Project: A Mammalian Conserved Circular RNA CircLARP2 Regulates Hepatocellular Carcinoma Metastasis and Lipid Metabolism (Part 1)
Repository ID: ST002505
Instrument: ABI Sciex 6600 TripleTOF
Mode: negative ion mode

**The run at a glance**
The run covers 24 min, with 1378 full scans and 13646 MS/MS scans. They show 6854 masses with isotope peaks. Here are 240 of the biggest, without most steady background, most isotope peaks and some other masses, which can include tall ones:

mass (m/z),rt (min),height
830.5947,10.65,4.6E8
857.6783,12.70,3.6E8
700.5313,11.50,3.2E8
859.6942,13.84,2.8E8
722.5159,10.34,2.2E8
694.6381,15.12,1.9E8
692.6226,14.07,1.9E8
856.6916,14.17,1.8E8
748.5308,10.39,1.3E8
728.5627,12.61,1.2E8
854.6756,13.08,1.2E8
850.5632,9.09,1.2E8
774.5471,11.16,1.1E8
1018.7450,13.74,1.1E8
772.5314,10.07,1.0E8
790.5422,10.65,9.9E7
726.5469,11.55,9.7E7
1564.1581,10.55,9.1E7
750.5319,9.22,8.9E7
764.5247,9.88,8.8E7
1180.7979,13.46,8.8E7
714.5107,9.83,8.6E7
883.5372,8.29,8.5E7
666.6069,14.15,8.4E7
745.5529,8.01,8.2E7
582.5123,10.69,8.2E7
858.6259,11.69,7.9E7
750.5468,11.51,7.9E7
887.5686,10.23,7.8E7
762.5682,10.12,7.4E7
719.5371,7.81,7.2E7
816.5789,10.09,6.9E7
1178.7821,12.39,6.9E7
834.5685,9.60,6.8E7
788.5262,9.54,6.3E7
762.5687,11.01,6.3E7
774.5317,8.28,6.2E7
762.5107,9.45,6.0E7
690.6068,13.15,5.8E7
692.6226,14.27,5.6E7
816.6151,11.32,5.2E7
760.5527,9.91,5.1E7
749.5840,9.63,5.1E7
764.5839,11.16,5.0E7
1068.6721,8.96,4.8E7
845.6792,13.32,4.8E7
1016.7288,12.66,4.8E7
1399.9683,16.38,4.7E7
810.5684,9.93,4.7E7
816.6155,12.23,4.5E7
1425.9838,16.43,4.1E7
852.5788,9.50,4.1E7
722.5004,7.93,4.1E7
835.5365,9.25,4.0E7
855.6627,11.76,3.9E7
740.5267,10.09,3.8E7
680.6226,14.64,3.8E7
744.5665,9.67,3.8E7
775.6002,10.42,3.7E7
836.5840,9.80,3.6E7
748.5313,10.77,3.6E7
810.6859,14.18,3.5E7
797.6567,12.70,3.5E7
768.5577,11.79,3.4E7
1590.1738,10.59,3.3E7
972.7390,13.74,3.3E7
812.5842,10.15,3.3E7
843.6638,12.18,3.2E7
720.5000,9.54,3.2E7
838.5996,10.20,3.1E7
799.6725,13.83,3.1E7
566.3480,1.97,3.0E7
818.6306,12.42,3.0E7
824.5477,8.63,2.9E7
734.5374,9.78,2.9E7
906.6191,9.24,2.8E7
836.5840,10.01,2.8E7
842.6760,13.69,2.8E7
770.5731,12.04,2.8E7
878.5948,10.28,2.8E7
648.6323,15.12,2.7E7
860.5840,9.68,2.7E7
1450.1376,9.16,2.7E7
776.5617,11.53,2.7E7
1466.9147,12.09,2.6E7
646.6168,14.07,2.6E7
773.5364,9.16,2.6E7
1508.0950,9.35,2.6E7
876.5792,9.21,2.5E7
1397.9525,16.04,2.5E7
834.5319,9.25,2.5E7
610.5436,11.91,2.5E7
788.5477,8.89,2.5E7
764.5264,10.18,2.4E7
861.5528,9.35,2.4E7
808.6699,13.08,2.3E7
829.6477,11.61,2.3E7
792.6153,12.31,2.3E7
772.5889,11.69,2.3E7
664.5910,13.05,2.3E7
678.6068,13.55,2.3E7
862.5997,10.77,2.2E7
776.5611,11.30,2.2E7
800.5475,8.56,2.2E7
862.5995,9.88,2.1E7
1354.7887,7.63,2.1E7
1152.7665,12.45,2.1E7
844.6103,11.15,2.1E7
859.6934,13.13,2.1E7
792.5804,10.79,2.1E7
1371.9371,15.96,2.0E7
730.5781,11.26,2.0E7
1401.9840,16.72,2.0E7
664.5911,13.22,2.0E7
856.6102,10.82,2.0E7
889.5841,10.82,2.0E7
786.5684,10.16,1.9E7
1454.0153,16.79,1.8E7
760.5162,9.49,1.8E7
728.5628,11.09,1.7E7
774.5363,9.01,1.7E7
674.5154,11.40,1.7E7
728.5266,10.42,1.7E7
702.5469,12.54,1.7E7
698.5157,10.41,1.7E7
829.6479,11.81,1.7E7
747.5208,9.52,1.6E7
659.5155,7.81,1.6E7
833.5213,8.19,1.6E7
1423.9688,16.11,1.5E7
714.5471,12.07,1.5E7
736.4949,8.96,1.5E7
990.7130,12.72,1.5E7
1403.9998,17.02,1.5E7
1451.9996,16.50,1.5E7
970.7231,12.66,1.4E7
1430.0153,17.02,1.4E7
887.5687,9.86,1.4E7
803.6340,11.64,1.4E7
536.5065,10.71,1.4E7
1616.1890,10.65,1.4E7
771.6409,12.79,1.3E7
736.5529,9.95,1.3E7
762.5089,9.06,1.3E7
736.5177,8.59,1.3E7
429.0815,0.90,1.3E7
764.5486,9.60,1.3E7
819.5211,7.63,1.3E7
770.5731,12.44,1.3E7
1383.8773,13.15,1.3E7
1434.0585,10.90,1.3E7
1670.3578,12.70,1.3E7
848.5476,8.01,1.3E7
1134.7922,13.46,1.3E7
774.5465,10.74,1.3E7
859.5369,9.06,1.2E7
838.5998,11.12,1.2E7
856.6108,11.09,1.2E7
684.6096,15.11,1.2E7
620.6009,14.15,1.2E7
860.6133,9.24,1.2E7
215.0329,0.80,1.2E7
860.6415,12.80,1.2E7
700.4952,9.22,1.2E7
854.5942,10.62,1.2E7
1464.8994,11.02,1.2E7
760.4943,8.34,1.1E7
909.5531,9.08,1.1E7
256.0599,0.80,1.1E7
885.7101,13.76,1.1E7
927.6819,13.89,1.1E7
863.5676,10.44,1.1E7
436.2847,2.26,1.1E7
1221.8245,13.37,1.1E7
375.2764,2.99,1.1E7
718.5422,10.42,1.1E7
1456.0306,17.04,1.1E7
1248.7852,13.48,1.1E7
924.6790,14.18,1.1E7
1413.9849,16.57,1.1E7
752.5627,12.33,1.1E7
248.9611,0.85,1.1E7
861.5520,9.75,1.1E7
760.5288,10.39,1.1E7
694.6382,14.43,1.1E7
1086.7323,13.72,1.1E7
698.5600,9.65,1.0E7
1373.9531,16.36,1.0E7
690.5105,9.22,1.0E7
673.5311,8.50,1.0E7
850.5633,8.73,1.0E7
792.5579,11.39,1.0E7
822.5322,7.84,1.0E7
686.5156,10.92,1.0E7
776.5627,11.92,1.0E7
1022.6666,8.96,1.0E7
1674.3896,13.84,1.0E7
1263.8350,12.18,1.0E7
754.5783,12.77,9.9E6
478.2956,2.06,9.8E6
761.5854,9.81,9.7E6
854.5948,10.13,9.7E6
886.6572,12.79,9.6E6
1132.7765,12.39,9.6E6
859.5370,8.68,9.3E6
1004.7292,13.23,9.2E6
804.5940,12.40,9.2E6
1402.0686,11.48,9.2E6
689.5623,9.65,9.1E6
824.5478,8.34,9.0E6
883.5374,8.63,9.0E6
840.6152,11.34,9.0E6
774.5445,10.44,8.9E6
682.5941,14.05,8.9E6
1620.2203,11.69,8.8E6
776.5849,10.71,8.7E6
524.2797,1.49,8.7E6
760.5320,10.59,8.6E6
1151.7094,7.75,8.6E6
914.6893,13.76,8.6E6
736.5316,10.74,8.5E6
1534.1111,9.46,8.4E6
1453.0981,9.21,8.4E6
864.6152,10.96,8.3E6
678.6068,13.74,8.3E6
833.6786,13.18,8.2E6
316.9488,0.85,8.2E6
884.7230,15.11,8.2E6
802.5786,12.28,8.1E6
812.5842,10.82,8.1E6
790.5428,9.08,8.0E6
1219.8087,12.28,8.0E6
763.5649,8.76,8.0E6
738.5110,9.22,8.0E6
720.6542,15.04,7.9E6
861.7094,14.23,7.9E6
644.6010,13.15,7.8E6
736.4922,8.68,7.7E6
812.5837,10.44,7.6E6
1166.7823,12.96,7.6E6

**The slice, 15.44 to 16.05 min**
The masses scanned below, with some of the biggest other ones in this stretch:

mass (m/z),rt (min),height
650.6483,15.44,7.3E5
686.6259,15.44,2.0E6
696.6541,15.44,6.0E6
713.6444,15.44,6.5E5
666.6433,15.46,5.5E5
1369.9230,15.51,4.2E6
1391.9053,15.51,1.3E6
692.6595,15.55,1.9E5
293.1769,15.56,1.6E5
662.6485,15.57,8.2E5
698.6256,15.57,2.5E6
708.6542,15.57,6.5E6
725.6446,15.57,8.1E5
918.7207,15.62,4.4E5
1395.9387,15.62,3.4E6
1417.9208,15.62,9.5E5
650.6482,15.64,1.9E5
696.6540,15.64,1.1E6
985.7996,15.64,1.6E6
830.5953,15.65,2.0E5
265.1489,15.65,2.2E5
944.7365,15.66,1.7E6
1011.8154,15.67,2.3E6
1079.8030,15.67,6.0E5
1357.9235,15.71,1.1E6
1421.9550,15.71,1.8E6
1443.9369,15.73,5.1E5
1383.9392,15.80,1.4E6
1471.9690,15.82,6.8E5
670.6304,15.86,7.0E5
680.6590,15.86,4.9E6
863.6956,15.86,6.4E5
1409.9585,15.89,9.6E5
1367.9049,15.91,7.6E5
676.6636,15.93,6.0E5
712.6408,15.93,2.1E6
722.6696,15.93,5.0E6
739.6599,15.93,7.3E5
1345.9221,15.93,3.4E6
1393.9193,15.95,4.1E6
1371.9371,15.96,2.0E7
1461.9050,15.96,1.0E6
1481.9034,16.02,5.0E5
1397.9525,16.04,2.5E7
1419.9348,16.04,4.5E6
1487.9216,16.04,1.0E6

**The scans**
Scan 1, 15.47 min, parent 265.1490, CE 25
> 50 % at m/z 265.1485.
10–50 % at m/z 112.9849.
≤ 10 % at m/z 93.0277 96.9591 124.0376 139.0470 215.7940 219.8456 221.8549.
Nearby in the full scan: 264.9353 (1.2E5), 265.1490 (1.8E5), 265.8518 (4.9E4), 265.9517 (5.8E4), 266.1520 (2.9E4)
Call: Tentative composition C12H25O4S-.

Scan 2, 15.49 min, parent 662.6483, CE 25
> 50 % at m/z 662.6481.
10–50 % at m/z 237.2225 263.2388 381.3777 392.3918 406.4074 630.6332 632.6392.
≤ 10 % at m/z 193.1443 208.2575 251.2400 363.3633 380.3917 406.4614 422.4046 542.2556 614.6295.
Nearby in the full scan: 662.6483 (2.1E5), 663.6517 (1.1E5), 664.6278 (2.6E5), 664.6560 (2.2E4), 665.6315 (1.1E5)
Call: C43H84NO3-; most likely C43H85NO3 as [M-H]-. No structure assigned. Class: Sphingolipids.
Assigned peaks:
- 237.2225 = C16H29O-
- 263.2388 = C18H31O-
- 363.3633 = C25H47O-
- 380.3917 = C25H50NO-
- 392.3918 = C26H50NO-
- 406.4074 = C27H52NO-
- 662.6481 = C43H84NO3- (precursor)

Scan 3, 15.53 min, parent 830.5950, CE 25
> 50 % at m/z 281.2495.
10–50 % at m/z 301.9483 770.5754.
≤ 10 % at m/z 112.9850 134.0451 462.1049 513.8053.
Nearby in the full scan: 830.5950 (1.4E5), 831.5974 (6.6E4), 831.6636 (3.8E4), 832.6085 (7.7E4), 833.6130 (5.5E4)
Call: The fragments point to phosphatidylcholine: PC 18:1_18:1, C44H84NO8P, [M+HCOO]-.
Assigned peaks:
- 281.2495 = C18H33O2-

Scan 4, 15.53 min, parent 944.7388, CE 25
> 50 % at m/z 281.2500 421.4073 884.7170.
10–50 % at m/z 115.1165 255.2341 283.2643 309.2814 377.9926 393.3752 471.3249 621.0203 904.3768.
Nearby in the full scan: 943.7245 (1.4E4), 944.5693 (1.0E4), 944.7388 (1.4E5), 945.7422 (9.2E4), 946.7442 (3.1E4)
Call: Fragments are those of a phosphatidylcholine. Mass fits PC 18:0_26:1, C52H102NO8P, as [M+HCOO]-. Chain lengths come from the fragments; sn-positions and double-bond positions are open.
Assigned peaks:
- 255.2341 = C16H31O2-
- 281.2500 = C18H33O2-
- 283.2643 = C18H35O2-
- 309.2814 = C20H37O2-
- 393.3752 = C26H49O2-
- 421.4073 = C28H53O2-
- 471.3249 = C26H48O5P-

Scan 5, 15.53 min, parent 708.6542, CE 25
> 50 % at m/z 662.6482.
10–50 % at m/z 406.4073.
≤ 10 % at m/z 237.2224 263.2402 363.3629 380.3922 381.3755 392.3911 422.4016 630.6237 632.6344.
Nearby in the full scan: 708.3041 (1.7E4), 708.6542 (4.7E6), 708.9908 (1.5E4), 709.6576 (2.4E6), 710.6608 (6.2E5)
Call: Elutes with scan 2, and together they fit one molecule, C43H85NO3, as [M-H]- there and [M+HCOO]- here. So this ion is probably C44H86NO5-.
Assigned peaks:
- 237.2224 = C16H29O-
- 392.3911 = C26H50NO-
- 406.4073 = C27H52NO-
- 662.6482 = C43H84NO3- (CH2O2 lost)

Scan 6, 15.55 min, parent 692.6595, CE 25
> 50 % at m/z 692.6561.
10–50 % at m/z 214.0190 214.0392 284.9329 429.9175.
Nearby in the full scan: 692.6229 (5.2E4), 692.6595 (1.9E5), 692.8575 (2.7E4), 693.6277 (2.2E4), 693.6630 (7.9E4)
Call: Tentative composition C44H86NO4-. This ion alone may not settle the call.

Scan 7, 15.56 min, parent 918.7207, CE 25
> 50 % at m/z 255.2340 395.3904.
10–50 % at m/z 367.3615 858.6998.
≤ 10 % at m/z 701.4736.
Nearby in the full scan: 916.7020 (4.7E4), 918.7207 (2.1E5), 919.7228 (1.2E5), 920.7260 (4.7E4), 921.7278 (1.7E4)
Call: Lipid: PC 16:0_26:0 (C50H100NO8P, [M+HCOO]-).
Assigned peaks:
- 255.2340 = C16H31O2-
- 395.3904 = C26H51O2-
- 858.6998 = C49H97NO8P- (C2H4O2 lost)

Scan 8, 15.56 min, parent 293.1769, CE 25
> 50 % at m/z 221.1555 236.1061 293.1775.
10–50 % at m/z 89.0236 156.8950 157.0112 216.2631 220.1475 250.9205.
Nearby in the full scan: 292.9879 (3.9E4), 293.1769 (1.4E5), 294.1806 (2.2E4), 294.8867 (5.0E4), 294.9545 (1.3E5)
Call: C17H25O4-; most likely C17H26O4 as [M-H]-. No structure assigned.
Assigned peaks:
- 220.1475 = C14H20O2-•
- 221.1555 = C14H21O2- (C3H4O2 lost)
- 236.1061 = C13H16O4-•
- 293.1775 = C17H25O4- (precursor)

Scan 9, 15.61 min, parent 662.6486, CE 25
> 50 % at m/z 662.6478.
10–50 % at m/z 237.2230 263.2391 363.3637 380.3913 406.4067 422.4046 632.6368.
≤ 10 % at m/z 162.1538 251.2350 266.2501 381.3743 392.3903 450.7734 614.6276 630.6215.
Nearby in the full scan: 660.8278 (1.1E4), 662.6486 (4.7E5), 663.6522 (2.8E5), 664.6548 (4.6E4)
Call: The ion is C43H84NO3-. Class: Sphingolipids.
Assigned peaks:
- 237.2230 = C16H29O-
- 263.2391 = C18H31O-
- 266.2501 = C17H32NO-
- 363.3637 = C25H47O-
- 380.3913 = C25H50NO-
- 381.3743 = C25H49O2-
- 392.3903 = C26H50NO-
- 406.4067 = C27H52NO-
- 614.6276 = C42H80NO- (CH4O2 lost)
- 630.6215 = C42H80NO2- (CH4O lost)
- 632.6368 = C42H82NO2- (CH2O lost)
- 662.6478 = C43H84NO3- (precursor)

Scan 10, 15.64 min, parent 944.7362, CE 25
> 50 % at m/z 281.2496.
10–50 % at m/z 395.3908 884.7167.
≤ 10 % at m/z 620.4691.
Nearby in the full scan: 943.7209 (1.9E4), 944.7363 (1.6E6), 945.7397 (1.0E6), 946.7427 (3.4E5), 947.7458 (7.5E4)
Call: Fragments are those of a phosphatidylcholine. Mass fits PC 18:1_26:0, C52H102NO8P, as [M+HCOO]-.
Assigned peaks:
- 281.2496 = C18H33O2-
- 395.3908 = C26H51O2-
- 620.4691 = C33H67NO7P-
- 884.7167 = C51H99NO8P- (C2H4O2 lost)

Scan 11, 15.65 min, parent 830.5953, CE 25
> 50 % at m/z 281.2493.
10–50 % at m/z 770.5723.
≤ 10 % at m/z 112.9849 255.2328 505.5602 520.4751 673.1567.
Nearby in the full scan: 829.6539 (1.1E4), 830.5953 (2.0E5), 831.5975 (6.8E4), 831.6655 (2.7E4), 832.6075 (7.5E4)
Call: Level 3: PC 18:1_18:1 | C44H84NO8P | [M+HCOO]-. Double-bond positions are not determined.
Assigned peaks:
- 255.2328 = C16H31O2-
- 281.2493 = C18H33O2-
- 520.4751 = C33H62NO3-
- 770.5723 = C43H81NO8P- (C2H4O2 lost)

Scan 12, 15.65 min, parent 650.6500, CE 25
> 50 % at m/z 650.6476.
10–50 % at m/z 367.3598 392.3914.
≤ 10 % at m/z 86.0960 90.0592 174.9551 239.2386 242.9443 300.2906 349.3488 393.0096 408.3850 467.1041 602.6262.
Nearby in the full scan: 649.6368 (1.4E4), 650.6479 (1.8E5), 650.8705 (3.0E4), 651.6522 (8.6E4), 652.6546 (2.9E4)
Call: Tentatively the lipid Cer 42:0;O2 (C42H85NO3, [M-H]-).
Assigned peaks:
- 239.2386 = C16H31O-
- 349.3488 = C24H45O-
- 367.3598 = C24H47O2-
- 392.3914 = C26H50NO-
- 408.3850 = C26H50NO2-
- 602.6262 = C41H80NO- (CH4O2 lost)
- 650.6476 = C42H84NO3- (precursor)

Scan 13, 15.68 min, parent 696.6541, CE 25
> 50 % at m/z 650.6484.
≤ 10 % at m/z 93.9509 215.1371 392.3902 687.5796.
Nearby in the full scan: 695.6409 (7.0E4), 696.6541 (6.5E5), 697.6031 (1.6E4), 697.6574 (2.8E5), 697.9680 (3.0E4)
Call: Elutes with scan 12, and together they fit one molecule, C42H85NO3, as [M-H]- there and [M+HCOO]- here. That would make the ion C43H86NO5-.
Assigned peaks:
- 392.3902 = C26H50NO-
- 650.6484 = C42H84NO3- (CH2O2 lost)

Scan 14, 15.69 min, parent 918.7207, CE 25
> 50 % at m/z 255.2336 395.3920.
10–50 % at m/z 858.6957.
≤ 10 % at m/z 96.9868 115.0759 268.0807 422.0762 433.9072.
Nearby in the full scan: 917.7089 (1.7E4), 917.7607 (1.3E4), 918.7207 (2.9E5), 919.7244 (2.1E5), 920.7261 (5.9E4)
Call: PC 16:0_26:0, C50H100NO8P, [M+HCOO]-; phosphatidylcholine by its class-specific fragments. The spectrum gives chain length, not branching or attachment site.
Assigned peaks:
- 115.0759 = C6H11O2-
- 255.2336 = C16H31O2-

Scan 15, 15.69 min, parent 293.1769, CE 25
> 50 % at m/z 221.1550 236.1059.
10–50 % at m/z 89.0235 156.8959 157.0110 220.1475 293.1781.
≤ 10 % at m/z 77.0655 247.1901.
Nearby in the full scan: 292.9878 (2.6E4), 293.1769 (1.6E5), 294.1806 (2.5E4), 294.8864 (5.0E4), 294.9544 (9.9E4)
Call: C17H25O4-; most likely C17H26O4 as [M-H]-. No structure assigned.
Assigned peaks:
- 220.1475 = C14H20O2-•
- 221.1550 = C14H21O2- (C3H4O2 lost)
- 236.1059 = C13H16O4-•
- 293.1781 = C17H25O4- (precursor)

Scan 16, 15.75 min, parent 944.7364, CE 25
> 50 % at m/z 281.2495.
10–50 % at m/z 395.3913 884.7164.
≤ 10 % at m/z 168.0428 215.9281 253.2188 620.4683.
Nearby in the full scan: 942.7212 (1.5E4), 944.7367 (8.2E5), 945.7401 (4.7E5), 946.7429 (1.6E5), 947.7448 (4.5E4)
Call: Fragments are those of a phosphatidylcholine. Mass fits PC 18:1_26:0, C52H102NO8P, as [M+HCOO]-. Double-bond positions are not determined.
Assigned peaks:
- 281.2495 = C18H33O2-
- 395.3913 = C26H51O2-
- 884.7164 = C51H99NO8P- (C2H4O2 lost)

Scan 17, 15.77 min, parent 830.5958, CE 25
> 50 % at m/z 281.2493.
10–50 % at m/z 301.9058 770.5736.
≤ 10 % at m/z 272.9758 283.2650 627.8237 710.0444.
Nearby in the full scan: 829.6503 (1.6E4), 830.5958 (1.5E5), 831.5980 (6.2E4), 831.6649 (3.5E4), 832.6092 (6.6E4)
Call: PC 18:1_18:1, C44H84NO8P, [M+HCOO]-; phosphatidylcholine by its class-specific fragments.
Assigned peaks:
- 281.2493 = C18H33O2-
- 283.2650 = C18H35O2-
- 770.5736 = C43H81NO8P- (C2H4O2 lost)

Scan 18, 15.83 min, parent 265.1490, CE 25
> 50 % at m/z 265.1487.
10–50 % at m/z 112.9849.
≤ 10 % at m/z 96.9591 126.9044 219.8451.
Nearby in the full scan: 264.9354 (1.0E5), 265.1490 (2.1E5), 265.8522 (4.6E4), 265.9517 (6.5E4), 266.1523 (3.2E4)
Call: Tentative composition C12H25O4S-.

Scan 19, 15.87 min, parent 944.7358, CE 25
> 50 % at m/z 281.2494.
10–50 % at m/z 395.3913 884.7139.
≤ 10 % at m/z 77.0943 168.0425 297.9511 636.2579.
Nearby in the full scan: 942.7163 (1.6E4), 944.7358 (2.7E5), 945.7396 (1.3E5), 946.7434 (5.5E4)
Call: Lipid: PC 18:1_26:0 (C52H102NO8P, [M+HCOO]-). Chain lengths come from the fragments; sn-positions and double-bond positions are open.
Assigned peaks:
- 281.2494 = C18H33O2-
- 395.3913 = C26H51O2-
- 884.7139 = C51H99NO8P- (C2H4O2 lost)

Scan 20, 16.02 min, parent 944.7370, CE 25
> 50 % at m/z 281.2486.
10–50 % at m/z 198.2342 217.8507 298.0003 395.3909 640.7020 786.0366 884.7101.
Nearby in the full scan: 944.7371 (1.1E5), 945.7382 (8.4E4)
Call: The fragments point to phosphatidylcholine: PC 18:1_26:0, C52H102NO8P, [M+HCOO]-. Double-bond positions are not determined.
Assigned peaks:
- 281.2486 = C18H33O2-
- 395.3909 = C26H51O2-

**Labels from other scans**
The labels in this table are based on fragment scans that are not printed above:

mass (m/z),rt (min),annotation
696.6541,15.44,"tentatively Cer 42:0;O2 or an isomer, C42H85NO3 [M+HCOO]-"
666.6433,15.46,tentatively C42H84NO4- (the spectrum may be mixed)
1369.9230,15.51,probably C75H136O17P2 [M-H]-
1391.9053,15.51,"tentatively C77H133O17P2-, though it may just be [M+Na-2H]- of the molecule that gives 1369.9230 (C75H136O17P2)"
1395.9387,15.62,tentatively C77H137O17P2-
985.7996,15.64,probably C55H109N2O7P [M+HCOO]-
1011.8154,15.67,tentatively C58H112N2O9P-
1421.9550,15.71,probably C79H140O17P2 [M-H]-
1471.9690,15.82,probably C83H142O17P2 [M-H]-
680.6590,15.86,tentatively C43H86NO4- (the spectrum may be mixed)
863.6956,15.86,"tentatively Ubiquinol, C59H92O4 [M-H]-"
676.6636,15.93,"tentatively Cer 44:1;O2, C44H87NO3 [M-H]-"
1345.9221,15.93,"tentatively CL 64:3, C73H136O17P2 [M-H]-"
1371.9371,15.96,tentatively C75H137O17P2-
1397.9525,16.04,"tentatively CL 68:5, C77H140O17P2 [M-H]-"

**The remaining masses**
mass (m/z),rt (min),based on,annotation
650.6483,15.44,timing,probably [M-H]- of the molecule that gives 696.6541 (tentatively Cer 42:0;O2 or an isomer)
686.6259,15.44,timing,probably [M+Cl]- of the molecule that gives 696.6541 (tentatively Cer 42:0;O2 or an isomer)
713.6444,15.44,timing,probably [M+NO3]- of the molecule that gives 696.6541 (tentatively Cer 42:0;O2 or an isomer)
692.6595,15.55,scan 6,tentatively C44H86NO4-
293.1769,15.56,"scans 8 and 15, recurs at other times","probably C17H26O4 [M-H]- (perhaps background, or a peak's tail)"
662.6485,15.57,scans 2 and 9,probably C43H85NO3 [M-H]-
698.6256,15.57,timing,probably [M+Cl]- of the molecule that gives 662.6485 (C43H85NO3)
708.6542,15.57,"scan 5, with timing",probably [M+HCOO]- of the molecule that gives 662.6485 (C43H85NO3)
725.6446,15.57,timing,probably [M+NO3]- of the molecule that gives 662.6485 (C43H85NO3)
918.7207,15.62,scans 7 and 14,"PC 16:0_26:0, C50H100NO8P [M+HCOO]-"
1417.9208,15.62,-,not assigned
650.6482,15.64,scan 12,"tentatively Cer 42:0;O2, C42H85NO3 [M-H]-"
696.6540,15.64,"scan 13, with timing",probably [M+HCOO]- of the molecule that gives 650.6482 (tentatively Cer 42:0;O2)
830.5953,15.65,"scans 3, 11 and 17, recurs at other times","PC 18:1_18:1, C44H84NO8P [M+HCOO]- (perhaps background, or a peak's tail)"
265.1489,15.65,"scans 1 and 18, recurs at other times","tentatively C12H25O4S- (perhaps background, or a peak's tail)"
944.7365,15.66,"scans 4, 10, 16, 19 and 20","PC 18:0_26:1, C52H102NO8P [M+HCOO]-"
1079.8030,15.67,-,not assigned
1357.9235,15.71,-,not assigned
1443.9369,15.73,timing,probably [M+Na-2H]- of the molecule that gives 1421.9550 (C79H140O17P2)
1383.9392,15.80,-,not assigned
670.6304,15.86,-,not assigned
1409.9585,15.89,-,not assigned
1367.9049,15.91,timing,probably [M+Na-2H]- of the molecule that gives 1345.9221 (tentatively CL 64:3)
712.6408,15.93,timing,probably [M+Cl]- of the molecule that gives 676.6636 (tentatively Cer 44:1;O2)
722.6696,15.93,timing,probably [M+HCOO]- of the molecule that gives 676.6636 (tentatively Cer 44:1;O2)
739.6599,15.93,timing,probably [M+NO3]- of the molecule that gives 676.6636 (tentatively Cer 44:1;O2)
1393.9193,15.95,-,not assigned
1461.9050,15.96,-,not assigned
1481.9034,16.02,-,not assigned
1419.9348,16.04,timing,probably [M+Na-2H]- of the molecule that gives 1397.9525 (tentatively CL 68:5)
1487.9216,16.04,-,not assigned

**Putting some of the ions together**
- At 15.44 min, 4 masses probably come from one molecule, tentatively Cer 42:0;O2 or an isomer (C42H85NO3): 696.6541 [M+HCOO]-, 650.6483 [M-H]-, 686.6259 [M+Cl]- and 713.6444 [M+NO3]-.
- At 15.57 min, 4 masses probably come from one molecule, C43H85NO3: 662.6485 [M-H]-, 708.6542 [M+HCOO]-, 698.6256 [M+Cl]- and 725.6446 [M+NO3]-.
- At 15.64 min, 2 masses probably come from one molecule, tentatively Cer 42:0;O2 (C42H85NO3): 650.6482 [M-H]- and 696.6540 [M+HCOO]-.
- At 15.71 min, 2 masses probably come from one molecule, C79H140O17P2: 1421.9550 [M-H]- and 1443.9369 [M+Na-2H]-.
- At 15.93 min, 2 masses probably come from one molecule, tentatively CL 64:3 (C73H136O17P2): 1345.9221 [M-H]- and 1367.9049 [M+Na-2H]-.
- At 15.93 min, 4 masses probably come from one molecule, tentatively Cer 44:1;O2 (C44H87NO3): 676.6636 [M-H]-, 722.6696 [M+HCOO]-, 712.6408 [M+Cl]- and 739.6599 [M+NO3]-.
- At 16.04 min, 2 masses probably come from one molecule, tentatively CL 68:5 (C77H140O17P2): 1397.9525 [M-H]- and 1419.9348 [M+Na-2H]-.